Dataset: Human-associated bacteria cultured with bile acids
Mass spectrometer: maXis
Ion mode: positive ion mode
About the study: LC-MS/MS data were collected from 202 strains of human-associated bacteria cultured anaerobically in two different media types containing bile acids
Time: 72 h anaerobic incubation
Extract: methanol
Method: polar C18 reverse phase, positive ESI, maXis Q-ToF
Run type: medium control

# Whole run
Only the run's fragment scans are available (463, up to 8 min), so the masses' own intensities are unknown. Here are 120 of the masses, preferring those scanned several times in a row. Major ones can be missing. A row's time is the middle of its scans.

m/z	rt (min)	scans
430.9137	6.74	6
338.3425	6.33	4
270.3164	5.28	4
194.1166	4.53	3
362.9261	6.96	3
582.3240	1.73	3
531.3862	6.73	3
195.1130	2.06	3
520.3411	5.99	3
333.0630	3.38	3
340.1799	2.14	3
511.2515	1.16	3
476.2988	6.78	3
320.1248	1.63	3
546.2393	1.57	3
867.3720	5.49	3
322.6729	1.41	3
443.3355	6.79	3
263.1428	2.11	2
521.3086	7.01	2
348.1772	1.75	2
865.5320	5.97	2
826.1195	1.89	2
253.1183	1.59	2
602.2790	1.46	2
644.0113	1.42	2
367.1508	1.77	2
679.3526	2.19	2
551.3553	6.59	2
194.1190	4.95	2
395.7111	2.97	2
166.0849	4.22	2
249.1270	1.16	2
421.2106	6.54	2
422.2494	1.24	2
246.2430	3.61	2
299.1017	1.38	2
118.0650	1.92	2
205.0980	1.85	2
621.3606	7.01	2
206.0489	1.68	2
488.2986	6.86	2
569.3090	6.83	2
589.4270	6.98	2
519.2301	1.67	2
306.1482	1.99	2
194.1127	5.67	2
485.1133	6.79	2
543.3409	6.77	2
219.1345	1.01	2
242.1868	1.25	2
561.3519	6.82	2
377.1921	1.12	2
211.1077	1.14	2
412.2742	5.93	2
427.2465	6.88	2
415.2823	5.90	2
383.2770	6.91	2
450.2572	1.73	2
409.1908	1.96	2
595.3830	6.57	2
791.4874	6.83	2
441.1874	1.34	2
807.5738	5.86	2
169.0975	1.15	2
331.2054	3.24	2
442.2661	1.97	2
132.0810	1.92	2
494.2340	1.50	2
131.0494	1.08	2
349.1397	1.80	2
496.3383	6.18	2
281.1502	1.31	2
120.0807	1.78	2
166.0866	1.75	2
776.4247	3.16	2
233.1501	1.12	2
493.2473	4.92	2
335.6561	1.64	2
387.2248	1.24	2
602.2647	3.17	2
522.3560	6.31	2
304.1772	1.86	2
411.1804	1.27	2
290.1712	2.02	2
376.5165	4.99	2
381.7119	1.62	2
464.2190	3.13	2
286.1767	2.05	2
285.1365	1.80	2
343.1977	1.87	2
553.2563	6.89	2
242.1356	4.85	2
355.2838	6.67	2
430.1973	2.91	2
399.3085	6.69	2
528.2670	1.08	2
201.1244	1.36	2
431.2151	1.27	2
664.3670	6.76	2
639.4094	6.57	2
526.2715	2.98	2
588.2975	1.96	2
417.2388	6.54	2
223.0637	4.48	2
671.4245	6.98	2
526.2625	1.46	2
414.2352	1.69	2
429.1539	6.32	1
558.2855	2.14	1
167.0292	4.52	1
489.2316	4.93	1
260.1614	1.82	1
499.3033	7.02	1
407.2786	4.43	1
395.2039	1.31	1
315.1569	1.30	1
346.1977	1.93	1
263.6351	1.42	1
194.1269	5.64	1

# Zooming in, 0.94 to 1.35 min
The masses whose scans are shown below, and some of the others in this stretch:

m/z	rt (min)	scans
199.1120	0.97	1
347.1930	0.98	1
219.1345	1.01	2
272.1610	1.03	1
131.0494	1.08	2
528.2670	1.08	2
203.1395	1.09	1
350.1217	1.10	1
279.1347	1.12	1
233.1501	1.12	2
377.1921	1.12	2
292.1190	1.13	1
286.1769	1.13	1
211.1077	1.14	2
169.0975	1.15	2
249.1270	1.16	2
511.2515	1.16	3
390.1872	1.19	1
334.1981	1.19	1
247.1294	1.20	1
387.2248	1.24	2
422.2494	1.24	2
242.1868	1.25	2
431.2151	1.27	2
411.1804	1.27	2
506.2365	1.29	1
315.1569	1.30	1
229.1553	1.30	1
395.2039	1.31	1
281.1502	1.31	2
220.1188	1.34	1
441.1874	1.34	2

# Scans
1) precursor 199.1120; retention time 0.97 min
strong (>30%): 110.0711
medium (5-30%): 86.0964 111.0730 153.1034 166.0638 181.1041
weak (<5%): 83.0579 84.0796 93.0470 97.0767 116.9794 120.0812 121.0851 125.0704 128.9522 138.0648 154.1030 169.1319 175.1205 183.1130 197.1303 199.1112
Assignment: Not annotated.

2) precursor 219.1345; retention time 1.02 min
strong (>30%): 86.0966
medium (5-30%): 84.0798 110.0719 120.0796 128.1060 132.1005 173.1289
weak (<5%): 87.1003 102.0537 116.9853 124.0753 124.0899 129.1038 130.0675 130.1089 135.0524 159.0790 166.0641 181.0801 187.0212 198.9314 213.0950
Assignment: Ion C9H19N2O4+, likely [M+H]+ of C9H18N2O4; structure open. A better scan would help confirm this. Confidence 0.77.
Peaks: 84.0798 = C5H10N+; 86.0966 = C5H12N+; 128.1060 = C7H14NO+ loss of C2H5NO3; 173.1289 = C8H17N2O2+ loss of CH2O2
Candidates for C9H18N2O4 [M+H]+, with the chance of each: Serylleucine, CC(C)CC(NC(=O)C(N)CO)C(=O)O, p=0.07; CC(C)CC(NC(=O)C(O)CN)C(=O)O, p=0.04; other, p=0.89

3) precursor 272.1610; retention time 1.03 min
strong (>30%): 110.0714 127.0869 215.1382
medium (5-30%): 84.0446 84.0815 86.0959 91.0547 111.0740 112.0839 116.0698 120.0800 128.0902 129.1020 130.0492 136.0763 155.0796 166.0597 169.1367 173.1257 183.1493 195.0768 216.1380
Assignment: Tentatively Gly-Pro-Val, CC(C)C(NC(=O)C1CCCN1C(=O)CN)C(=O)O or a related isomer (C12H21N3O4, [M+H]+). Confidence 0.63.
Peaks: 84.0446 = C4H6NO+; 84.0815 = C5H10N+; 86.0959 = C5H12N+; 91.0547 = C7H7+; 110.0714 = C5H8N3+; 116.0698 = C5H10NO2+; 120.0800 = C8H10N+; 127.0869 = C6H11N2O+; 129.1020 = C6H13N2O+; 130.0492 = C5H8NO3+; 136.0763 = C8H10NO+; 183.1493 = C10H19N2O+ loss of C2H3NO3; 195.0768 = C9H11N2O3+; 215.1382 = C10H19N2O3+ loss of C2H3NO

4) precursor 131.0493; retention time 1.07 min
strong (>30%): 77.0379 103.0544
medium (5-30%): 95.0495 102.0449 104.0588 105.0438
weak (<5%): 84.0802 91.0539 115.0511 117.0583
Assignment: The ion is C9H7O+. A better scan would help confirm this. Confidence 0.98.
Peaks: 77.0379 = C6H5+ loss of C3H2O; 103.0544 = C8H7+ loss of CO

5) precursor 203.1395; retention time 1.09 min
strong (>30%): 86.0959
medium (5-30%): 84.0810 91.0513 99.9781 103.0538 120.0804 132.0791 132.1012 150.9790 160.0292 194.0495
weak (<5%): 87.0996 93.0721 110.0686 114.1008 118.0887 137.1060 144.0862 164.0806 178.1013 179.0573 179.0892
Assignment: Ion C9H19N2O3+, likely [M+H]+ of C9H18N2O3; structure open. Confidence 0.85. Class: Carboxylic acids and derivatives.
Peaks: 84.0810 = C5H10N+; 86.0959 = C5H12N+; 103.0538 = C8H7+; 120.0804 = C8H10N+; 132.1012 = C6H14NO2+ loss of C3H5NO
Candidates for C9H18N2O3 [M+H]+, with the chance of each: Ala-Ile, CCC(C)C(NC(=O)C(C)N)C(=O)O, p=0.06; H-Beta-Ala-Leu-OH, CC(C)CC(NC(=O)CCN)C(=O)O, p=0.06; Ala-Leu, CC(C)CC(NC(=O)C(C)N)C(=O)O, p=0.04; other, p=0.84

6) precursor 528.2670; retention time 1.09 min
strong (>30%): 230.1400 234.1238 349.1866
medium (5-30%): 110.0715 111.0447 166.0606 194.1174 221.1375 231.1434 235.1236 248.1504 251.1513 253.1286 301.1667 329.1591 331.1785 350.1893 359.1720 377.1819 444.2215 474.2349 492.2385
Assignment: Ion C23H38N5O9+, likely [M+H]+ of C23H37N5O9; structure open. Confidence 0.80.
Peaks: 110.0715 = C5H8N3+; 111.0447 = C6H7O2+; 166.0606 = C7H8N3O2+; 194.1174 = C11H16NO2+; 221.1375 = C10H21O5+; 234.1238 = C12H16N3O2+; 235.1236 = C16H15N2+; 301.1667 = C16H21N4O2+; 329.1591 = C16H25O7+; 474.2349 = C23H32N5O6+ loss of 3 H2O
Candidates for C23H37N5O9 [M+H]+, with the chance of each: CC(C)CC(NCC(=O)C(O)C(O)C(O)CO)C(=O)NC(Cc1cnc[nH]1)C(=O)N1CCCC1C(=O)O (in silico), p=0.17; CCC(C)C(NCC(=O)C(O)C(O)C(O)CO)C(=O)NC(Cc1cnc[nH]1)C(=O)N1CCCC1C(=O)O (in silico), p=0.03; other, p=0.80

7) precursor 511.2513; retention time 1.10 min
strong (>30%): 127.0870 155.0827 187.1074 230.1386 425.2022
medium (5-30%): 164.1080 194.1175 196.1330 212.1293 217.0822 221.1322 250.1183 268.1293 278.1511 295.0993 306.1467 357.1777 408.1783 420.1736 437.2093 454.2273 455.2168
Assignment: Tentatively CC(NC(=O)C1CCCN1C(=O)CNC(=O)C1CC(O)CN1C(=O)C1CCCN1C(=O)CN)C(=O)O or a related isomer (C22H34N6O8, [M+H]+). Confidence 0.67.
Peaks: 127.0870 = C6H11N2O+; 164.1080 = C10H14NO+; 187.1074 = C8H15N2O3+; 194.1175 = C11H16NO2+; 196.1330 = C11H18NO2+; 212.1293 = C11H18NO3+; 221.1322 = C17H17+; 250.1183 = C12H16N3O3+; 268.1293 = C12H18N3O4+; 295.0993 = C7H15N6O7+; 306.1467 = C17H22O5+•; 357.1777 = C15H25N4O6+; 420.1736 = C18H24N6O6+•; 425.2022 = C19H29N4O7+ loss of C3H6N2O; 454.2273 = C20H32N5O7+ loss of C2H3NO

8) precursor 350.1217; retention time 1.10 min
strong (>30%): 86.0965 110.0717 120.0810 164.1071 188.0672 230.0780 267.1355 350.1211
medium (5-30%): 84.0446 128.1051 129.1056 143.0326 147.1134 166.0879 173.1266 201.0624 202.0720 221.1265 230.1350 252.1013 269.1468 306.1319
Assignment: Best ion formula, uncertain: C15H21NNaO7+. A better scan would help confirm this. Confidence 0.78.
Peaks: 84.0446 = C4H6NO+; 86.0965 = C5H12N+; 120.0810 = C8H10N+; 164.1071 = C10H14NO+; 188.0672 = C9H11NNaO2+; 201.0624 = C8H11NO5+•; 202.0720 = C8H12NO5+; 230.0780 = C11H13NNaO3+; 306.1319 = C14H21NNaO5+ loss of CO2; 350.1211 = C15H21NNaO7+ precursor

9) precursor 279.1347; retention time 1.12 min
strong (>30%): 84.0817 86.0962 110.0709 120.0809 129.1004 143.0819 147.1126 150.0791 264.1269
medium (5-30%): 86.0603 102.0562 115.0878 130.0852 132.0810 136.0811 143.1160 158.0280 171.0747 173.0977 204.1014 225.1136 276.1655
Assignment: Tentatively tyrosyl-proline, NC(Cc1ccc(O)cc1)C(=O)N1CCCC1C(=O)O or a related isomer (C14H18N2O4, [M+H]+). A better scan would help confirm this. Confidence 0.69.
Peaks: 84.0817 = C5H10N+; 86.0603 = C4H8NO+; 86.0962 = C5H12N+; 120.0809 = C8H10N+; 132.0810 = C9H10N+; 143.0819 = C6H11N2O2+; 147.1126 = C6H15N2O2+; 150.0791 = C8H10N2O+•; 204.1014 = C12H14NO2+ loss of C2H5NO2

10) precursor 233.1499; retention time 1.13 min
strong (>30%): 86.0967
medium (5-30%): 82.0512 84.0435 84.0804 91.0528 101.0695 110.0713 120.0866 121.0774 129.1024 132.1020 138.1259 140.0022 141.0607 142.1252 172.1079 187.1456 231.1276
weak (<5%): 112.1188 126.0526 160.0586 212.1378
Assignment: Ion C10H21N2O4+, likely [M+H]+ of C10H20N2O4; structure open. Confidence 0.81.
Peaks: 84.0435 = C4H6NO+; 84.0804 = C5H10N+; 86.0967 = C5H12N+; 129.1024 = C6H13N2O+; 132.1020 = C6H14NO2+

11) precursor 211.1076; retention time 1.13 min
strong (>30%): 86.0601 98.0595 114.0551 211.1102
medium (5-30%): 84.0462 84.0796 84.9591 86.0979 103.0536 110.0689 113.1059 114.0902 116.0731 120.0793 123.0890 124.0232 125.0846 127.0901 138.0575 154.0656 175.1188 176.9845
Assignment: Formula candidates: C10H15N2O3+, score 0.14. Small ions: 114.0551 C5H8NO2+, 103.0536 C8H7+, 86.0601 C4H8NO+.

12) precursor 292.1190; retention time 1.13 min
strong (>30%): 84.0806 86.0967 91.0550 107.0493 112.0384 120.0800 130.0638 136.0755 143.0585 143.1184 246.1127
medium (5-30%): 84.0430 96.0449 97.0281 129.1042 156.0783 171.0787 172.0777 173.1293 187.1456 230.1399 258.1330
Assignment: Best ion formula, uncertain: C15H18NO5+. Confidence 0.53.
Peaks: 84.0806 = C5H10N+; 86.0967 = C5H12N+; 91.0550 = C7H7+; 96.0449 = C5H6NO+; 97.0281 = C5H5O2+; 107.0493 = C7H7O+; 112.0384 = C5H6NO2+; 120.0800 = C8H10N+; 136.0755 = C8H10NO+; 246.1127 = C14H16NO3+ loss of CH2O2

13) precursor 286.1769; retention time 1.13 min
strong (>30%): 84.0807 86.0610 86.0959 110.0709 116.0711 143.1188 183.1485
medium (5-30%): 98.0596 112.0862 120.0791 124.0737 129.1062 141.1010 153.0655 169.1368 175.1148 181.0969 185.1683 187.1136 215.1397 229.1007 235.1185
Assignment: Ion C13H24N3O4+, likely [M+H]+ of C13H23N3O4; structure open. Confidence 0.80.
Peaks: 84.0807 = C5H10N+; 86.0610 = C4H8NO+; 86.0959 = C5H12N+; 98.0596 = C5H8NO+; 110.0709 = C5H8N3+; 112.0862 = C5H10N3+; 116.0711 = C5H10NO2+; 143.1188 = C7H15N2O+; 153.0655 = C7H9N2O2+; 181.0969 = C9H13N2O2+; 183.1485 = C10H19N2O+; 215.1397 = C10H19N2O3+ loss of C3H5NO
Candidates for C13H23N3O4 [M+H]+, with the chance of each: CC(C)CC(N)C(=O)NCC(=O)N1CCCC1C(=O)O, p=0.35; Gly-Leu-Pro, CC(C)CC(NC(=O)CN)C(=O)N1CCCC1C(=O)O, p=0.13; Ile-Gly-Pro, CCC(C)C(N)C(=O)NCC(=O)N1CCCC1C(=O)O, p=0.10; Gly-Ile-Pro, CCC(C)C(NC(=O)CN)C(=O)N1CCCC1C(=O)O, p=0.08; other, p=0.34

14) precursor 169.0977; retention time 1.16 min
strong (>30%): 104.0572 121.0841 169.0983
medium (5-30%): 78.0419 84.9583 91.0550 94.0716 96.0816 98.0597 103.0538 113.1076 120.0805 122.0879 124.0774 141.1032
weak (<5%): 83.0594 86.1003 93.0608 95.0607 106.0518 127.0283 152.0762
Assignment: Best ion formula, uncertain: C8H13N2O2+.

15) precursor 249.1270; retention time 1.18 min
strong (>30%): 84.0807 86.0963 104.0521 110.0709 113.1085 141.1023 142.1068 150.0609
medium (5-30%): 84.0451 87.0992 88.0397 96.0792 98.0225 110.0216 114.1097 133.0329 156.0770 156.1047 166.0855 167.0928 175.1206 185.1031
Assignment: Best ion formula, uncertain: C10H21N2O3S+. A better scan would help confirm this.

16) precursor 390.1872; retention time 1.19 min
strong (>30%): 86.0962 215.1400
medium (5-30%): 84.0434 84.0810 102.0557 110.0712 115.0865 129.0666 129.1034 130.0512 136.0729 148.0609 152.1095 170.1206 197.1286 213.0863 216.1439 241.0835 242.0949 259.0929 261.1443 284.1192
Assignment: Tentatively Leu-Glu-Glu, CC(C)CC(N)C(=O)NC(CCC(=O)O)C(=O)NC(CCC(=O)O)C(=O)O or a related isomer (C16H27N3O8, [M+H]+). Confidence 0.52.
Peaks: 84.0434 = C4H6NO+; 84.0810 = C5H10N+; 86.0962 = C5H12N+; 102.0557 = C4H8NO2+; 110.0712 = C5H8N3+; 115.0865 = C5H11N2O+; 129.0666 = C5H9N2O2+; 148.0609 = C5H10NO4+; 197.1286 = C10H17N2O2+; 213.0863 = C9H13N2O4+; 215.1400 = C10H19N2O3+; 241.0835 = C13H11N3O2+•; 259.0929 = C10H15N2O6+; 261.1443 = C11H21N2O5+
Candidates for C16H27N3O8 [M+H]+, with the chance of each: Leu-Glu-Glu, CC(C)CC(N)C(=O)NC(CCC(=O)O)C(=O)NC(CCC(=O)O)C(=O)O, p=0.40; Ile-Glu-Glu, CCC(C)C(N)C(=O)NC(CCC(=O)O)C(=O)NC(CCC(=O)O)C(=O)O, p=0.06; other, p=0.54

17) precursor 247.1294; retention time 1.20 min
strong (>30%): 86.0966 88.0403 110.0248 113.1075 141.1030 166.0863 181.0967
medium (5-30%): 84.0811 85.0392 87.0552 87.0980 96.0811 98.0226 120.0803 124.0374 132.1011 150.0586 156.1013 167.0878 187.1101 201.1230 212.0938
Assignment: Tentatively aspartylleucine, CC(C)CC(NC(=O)C(N)CC(=O)O)C(=O)O or a related isomer (C10H18N2O5, [M+H]+). Confidence 0.58.
Peaks: 84.0811 = C5H10N+; 85.0392 = C3H5N2O+; 86.0966 = C5H12N+; 87.0552 = C3H7N2O+; 96.0811 = C6H10N+; 113.1075 = C6H13N2+; 120.0803 = C8H10N+; 132.1011 = C6H14NO2+; 141.1030 = C7H13N2O+; 156.1013 = C8H14NO2+ loss of C2H5NO3; 166.0863 = C9H12NO2+; 181.0967 = C9H13N2O2+; 201.1230 = C9H17N2O3+ loss of CH2O2

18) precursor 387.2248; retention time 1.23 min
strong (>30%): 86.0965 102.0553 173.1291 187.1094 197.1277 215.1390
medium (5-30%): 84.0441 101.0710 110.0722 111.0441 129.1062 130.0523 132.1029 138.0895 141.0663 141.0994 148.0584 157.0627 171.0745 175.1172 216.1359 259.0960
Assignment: Best ion formula, uncertain: C17H31N4O6+. Confidence 0.67.
Peaks: 84.0441 = C4H6NO+; 86.0965 = C5H12N+; 101.0710 = C4H9N2O+; 102.0553 = C4H8NO2+; 111.0441 = C6H7O2+; 130.0523 = C8H6N2+•; 132.1029 = C6H14NO2+; 141.0663 = C6H9N2O2+; 173.1291 = C8H17N2O2+; 187.1094 = C11H13N3+•; 197.1277 = C10H17N2O2+; 215.1390 = C10H19N2O3+

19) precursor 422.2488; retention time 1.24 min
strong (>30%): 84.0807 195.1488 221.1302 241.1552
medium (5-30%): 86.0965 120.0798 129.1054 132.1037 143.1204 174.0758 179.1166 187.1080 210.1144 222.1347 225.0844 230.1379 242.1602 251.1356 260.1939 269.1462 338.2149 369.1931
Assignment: Best ion formula, uncertain: C18H36N3O8+. A better scan would help confirm this. Confidence 0.77.
Peaks: 84.0807 = C5H10N+; 86.0965 = C5H12N+; 120.0798 = C8H10N+; 174.0758 = C7H12NO4+; 187.1080 = C8H15N2O3+; 195.1488 = C11H19N2O+; 210.1144 = C14H14N2+•; 230.1379 = C11H20NO4+; 241.1552 = C12H21N2O3+

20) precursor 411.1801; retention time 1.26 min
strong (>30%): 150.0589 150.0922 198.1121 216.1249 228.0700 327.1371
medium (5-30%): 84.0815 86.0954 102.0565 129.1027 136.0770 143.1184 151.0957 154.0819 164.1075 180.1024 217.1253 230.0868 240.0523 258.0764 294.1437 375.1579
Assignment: Ion C16H31N2O8S+, likely [M+H]+ of C16H30N2O8S; structure open. A better scan would help confirm this. Confidence 0.78.
Peaks: 84.0815 = C5H10N+; 129.1027 = C6H13N2O+; 143.1184 = C7H15N2O+; 150.0589 = C5H12NO2S+; 150.0922 = C9H12NO+; 164.1075 = C10H14NO+; 180.1024 = C10H14NO2+; 198.1121 = C10H16NO3+; 216.1249 = C13H16N2O+•; 228.0700 = C6H14NO8+; 230.0868 = C6H16NO8+; 240.0523 = C7H14NO6S+; 327.1371 = C15H23N2O4S+; 375.1579 = C16H27N2O6S+ loss of 2 H2O
Candidates for C16H30N2O8S [M+H]+, with the chance of each: CSCCC(NC(=O)C(NCC(=O)C(O)C(O)C(O)CO)C(C)C)C(=O)O (in silico), p=0.07; CSCCC(NC(=O)C(NCC1(O)OCC(O)C(O)C1O)C(C)C)C(=O)O (in silico), p=0.03; other, p=0.90

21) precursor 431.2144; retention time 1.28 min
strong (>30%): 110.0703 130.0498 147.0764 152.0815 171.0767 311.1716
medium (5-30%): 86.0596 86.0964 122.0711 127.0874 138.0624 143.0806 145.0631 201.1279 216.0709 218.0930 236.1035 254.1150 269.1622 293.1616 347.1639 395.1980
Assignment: Best ion formula, uncertain: C18H31N4O8+. A better scan would help confirm this. Confidence 0.54.
Peaks: 86.0596 = C4H8NO+; 86.0964 = C5H12N+; 110.0703 = C5H8N3+; 122.0711 = C6H8N3+; 127.0874 = C6H11N2O+; 130.0498 = C5H8NO3+; 143.0806 = C6H11N2O2+; 147.0764 = C5H11N2O3+; 152.0815 = C7H10N3O+; 171.0767 = C7H11N2O3+; 201.1279 = C14H17O+; 216.0709 = C5H14NO8+; 218.0930 = C11H12N3O2+; 236.1035 = C11H14N3O3+; 293.1616 = C14H21N4O3+

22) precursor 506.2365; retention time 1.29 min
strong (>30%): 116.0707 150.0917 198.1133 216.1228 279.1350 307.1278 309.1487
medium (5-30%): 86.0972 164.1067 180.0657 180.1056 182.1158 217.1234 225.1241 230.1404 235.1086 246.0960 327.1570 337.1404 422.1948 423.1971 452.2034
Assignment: Ion C21H36N3O11+, likely [M+H]+ of C21H35N3O11; structure open. Confidence 0.73.
Peaks: 86.0972 = C5H12N+; 116.0707 = C5H10NO2+; 150.0917 = C9H12NO+; 164.1067 = C10H14NO+; 180.0657 = C9H10NO3+; 198.1133 = C10H16NO3+; 216.1228 = C10H18NO4+; 225.1241 = C11H17N2O3+; 230.1404 = C14H18N2O+•; 235.1086 = C12H15N2O3+; 246.0960 = C10H16NO6+; 279.1350 = C14H19N2O4+; 309.1487 = C20H21O3+; 423.1971 = C17H31N2O10+ loss of C4H5NO; 452.2034 = C21H30N3O8+ loss of 3 H2O
Candidates for C21H35N3O11 [M+H]+, with the chance of each: CC(C)C(NCC(=O)C(O)C(O)C(O)CO)C(=O)NC(CCC(=O)O)C(=O)N1CCCC1C(=O)O (in silico), p=0.13; other, p=0.87

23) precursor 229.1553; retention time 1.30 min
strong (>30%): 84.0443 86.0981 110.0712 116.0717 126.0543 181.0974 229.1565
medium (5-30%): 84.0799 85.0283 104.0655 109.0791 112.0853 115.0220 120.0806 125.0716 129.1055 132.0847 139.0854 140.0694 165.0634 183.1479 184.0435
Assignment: Small ions: 125.0716 C6H9N2O+, 85.0283 C4H5O2+, 84.0799 C5H10N+, 84.0443 C4H6NO+.

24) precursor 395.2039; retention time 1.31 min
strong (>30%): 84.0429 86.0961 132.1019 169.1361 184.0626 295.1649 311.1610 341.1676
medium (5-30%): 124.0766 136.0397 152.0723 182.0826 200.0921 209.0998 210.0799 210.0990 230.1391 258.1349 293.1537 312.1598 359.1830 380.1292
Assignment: Precursor loses 2 H2O to 359.1830. Small ions: 124.0766 C7H10NO+, 86.0961 C5H12N+.

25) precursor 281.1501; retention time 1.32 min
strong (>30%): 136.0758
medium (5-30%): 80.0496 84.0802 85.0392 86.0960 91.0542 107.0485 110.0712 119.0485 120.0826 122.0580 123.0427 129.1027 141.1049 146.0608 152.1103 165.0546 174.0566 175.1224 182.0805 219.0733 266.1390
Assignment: Best ion formula, uncertain: C14H21N2O4+. Confidence 0.56.
Peaks: 80.0496 = C5H6N+; 84.0802 = C5H10N+; 85.0392 = C3H5N2O+; 86.0960 = C5H12N+; 91.0542 = C7H7+; 107.0485 = C7H7O+; 119.0485 = C8H7O+; 129.1027 = C6H13N2O+; 136.0758 = C8H10NO+; 146.0608 = C9H8NO+; 165.0546 = C9H9O3+; 175.1224 = C11H15N2+; 182.0805 = C9H12NO3+ loss of C5H9NO
Candidates for C14H20N2O4 [M+H]+, with the chance of each: Val-Tyr, CC(C)C(N)C(=O)NC(Cc1ccc(O)cc1)C(=O)O, p=0.05; CCCC(N)C(=O)NC(Cc1ccc(O)cc1)C(=O)O, p=0.05; 2-(butylcarbamoylamino)-3-(4-hydroxyphenyl)propanoic acid, CCCCNC(=O)NC(Cc1ccc(O)cc1)C(=O)O, p=0.04; CC(C)(N)CC(=O)NC(Cc1ccc(O)cc1)C(=O)O, p=0.03; other, p=0.83

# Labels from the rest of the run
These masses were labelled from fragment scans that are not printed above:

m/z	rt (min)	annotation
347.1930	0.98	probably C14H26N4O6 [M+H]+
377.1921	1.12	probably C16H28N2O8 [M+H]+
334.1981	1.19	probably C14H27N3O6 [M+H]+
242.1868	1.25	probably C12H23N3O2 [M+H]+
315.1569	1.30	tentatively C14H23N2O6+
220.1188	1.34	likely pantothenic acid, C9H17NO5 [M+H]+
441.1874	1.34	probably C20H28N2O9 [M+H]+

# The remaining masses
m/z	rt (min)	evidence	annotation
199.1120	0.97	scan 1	not assigned
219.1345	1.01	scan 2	probably C9H18N2O4 [M+H]+
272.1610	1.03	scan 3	tentatively Gly-Pro-Val or an isomer, C12H21N3O4 [M+H]+
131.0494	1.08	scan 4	probably C9H7O+
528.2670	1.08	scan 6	probably C23H37N5O9 [M+H]+
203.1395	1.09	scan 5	probably C9H18N2O3 [M+H]+
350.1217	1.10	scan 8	tentatively C15H21NNaO7+
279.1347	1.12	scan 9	tentatively tyrosyl-proline or an isomer, C14H18N2O4 [M+H]+
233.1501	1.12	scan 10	probably C10H20N2O4 [M+H]+
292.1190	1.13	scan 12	tentatively C15H18NO5+
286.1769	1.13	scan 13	probably C13H23N3O4 [M+H]+
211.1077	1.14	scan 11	not assigned
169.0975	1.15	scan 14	tentatively C8H13N2O2+
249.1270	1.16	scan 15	tentatively C10H21N2O3S+
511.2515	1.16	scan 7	tentatively CC(NC(=O)C1CCCN1C(=O)CNC(=O)C1CC(O)CN1C(=O)C1CCCN1C(=O)CN)C(=O)O or an isomer, C22H34N6O8 [M+H]+
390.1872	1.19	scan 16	tentatively Leu-Glu-Glu or an isomer, C16H27N3O8 [M+H]+
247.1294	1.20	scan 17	tentatively aspartylleucine or an isomer, C10H18N2O5 [M+H]+
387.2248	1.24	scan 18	tentatively C17H31N4O6+
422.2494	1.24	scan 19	tentatively C18H36N3O8+
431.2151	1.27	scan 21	tentatively C18H31N4O8+
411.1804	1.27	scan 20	probably C16H30N2O8S [M+H]+
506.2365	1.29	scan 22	probably C21H35N3O11 [M+H]+
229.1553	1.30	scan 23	not assigned
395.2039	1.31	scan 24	not assigned
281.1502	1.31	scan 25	tentatively C14H21N2O4+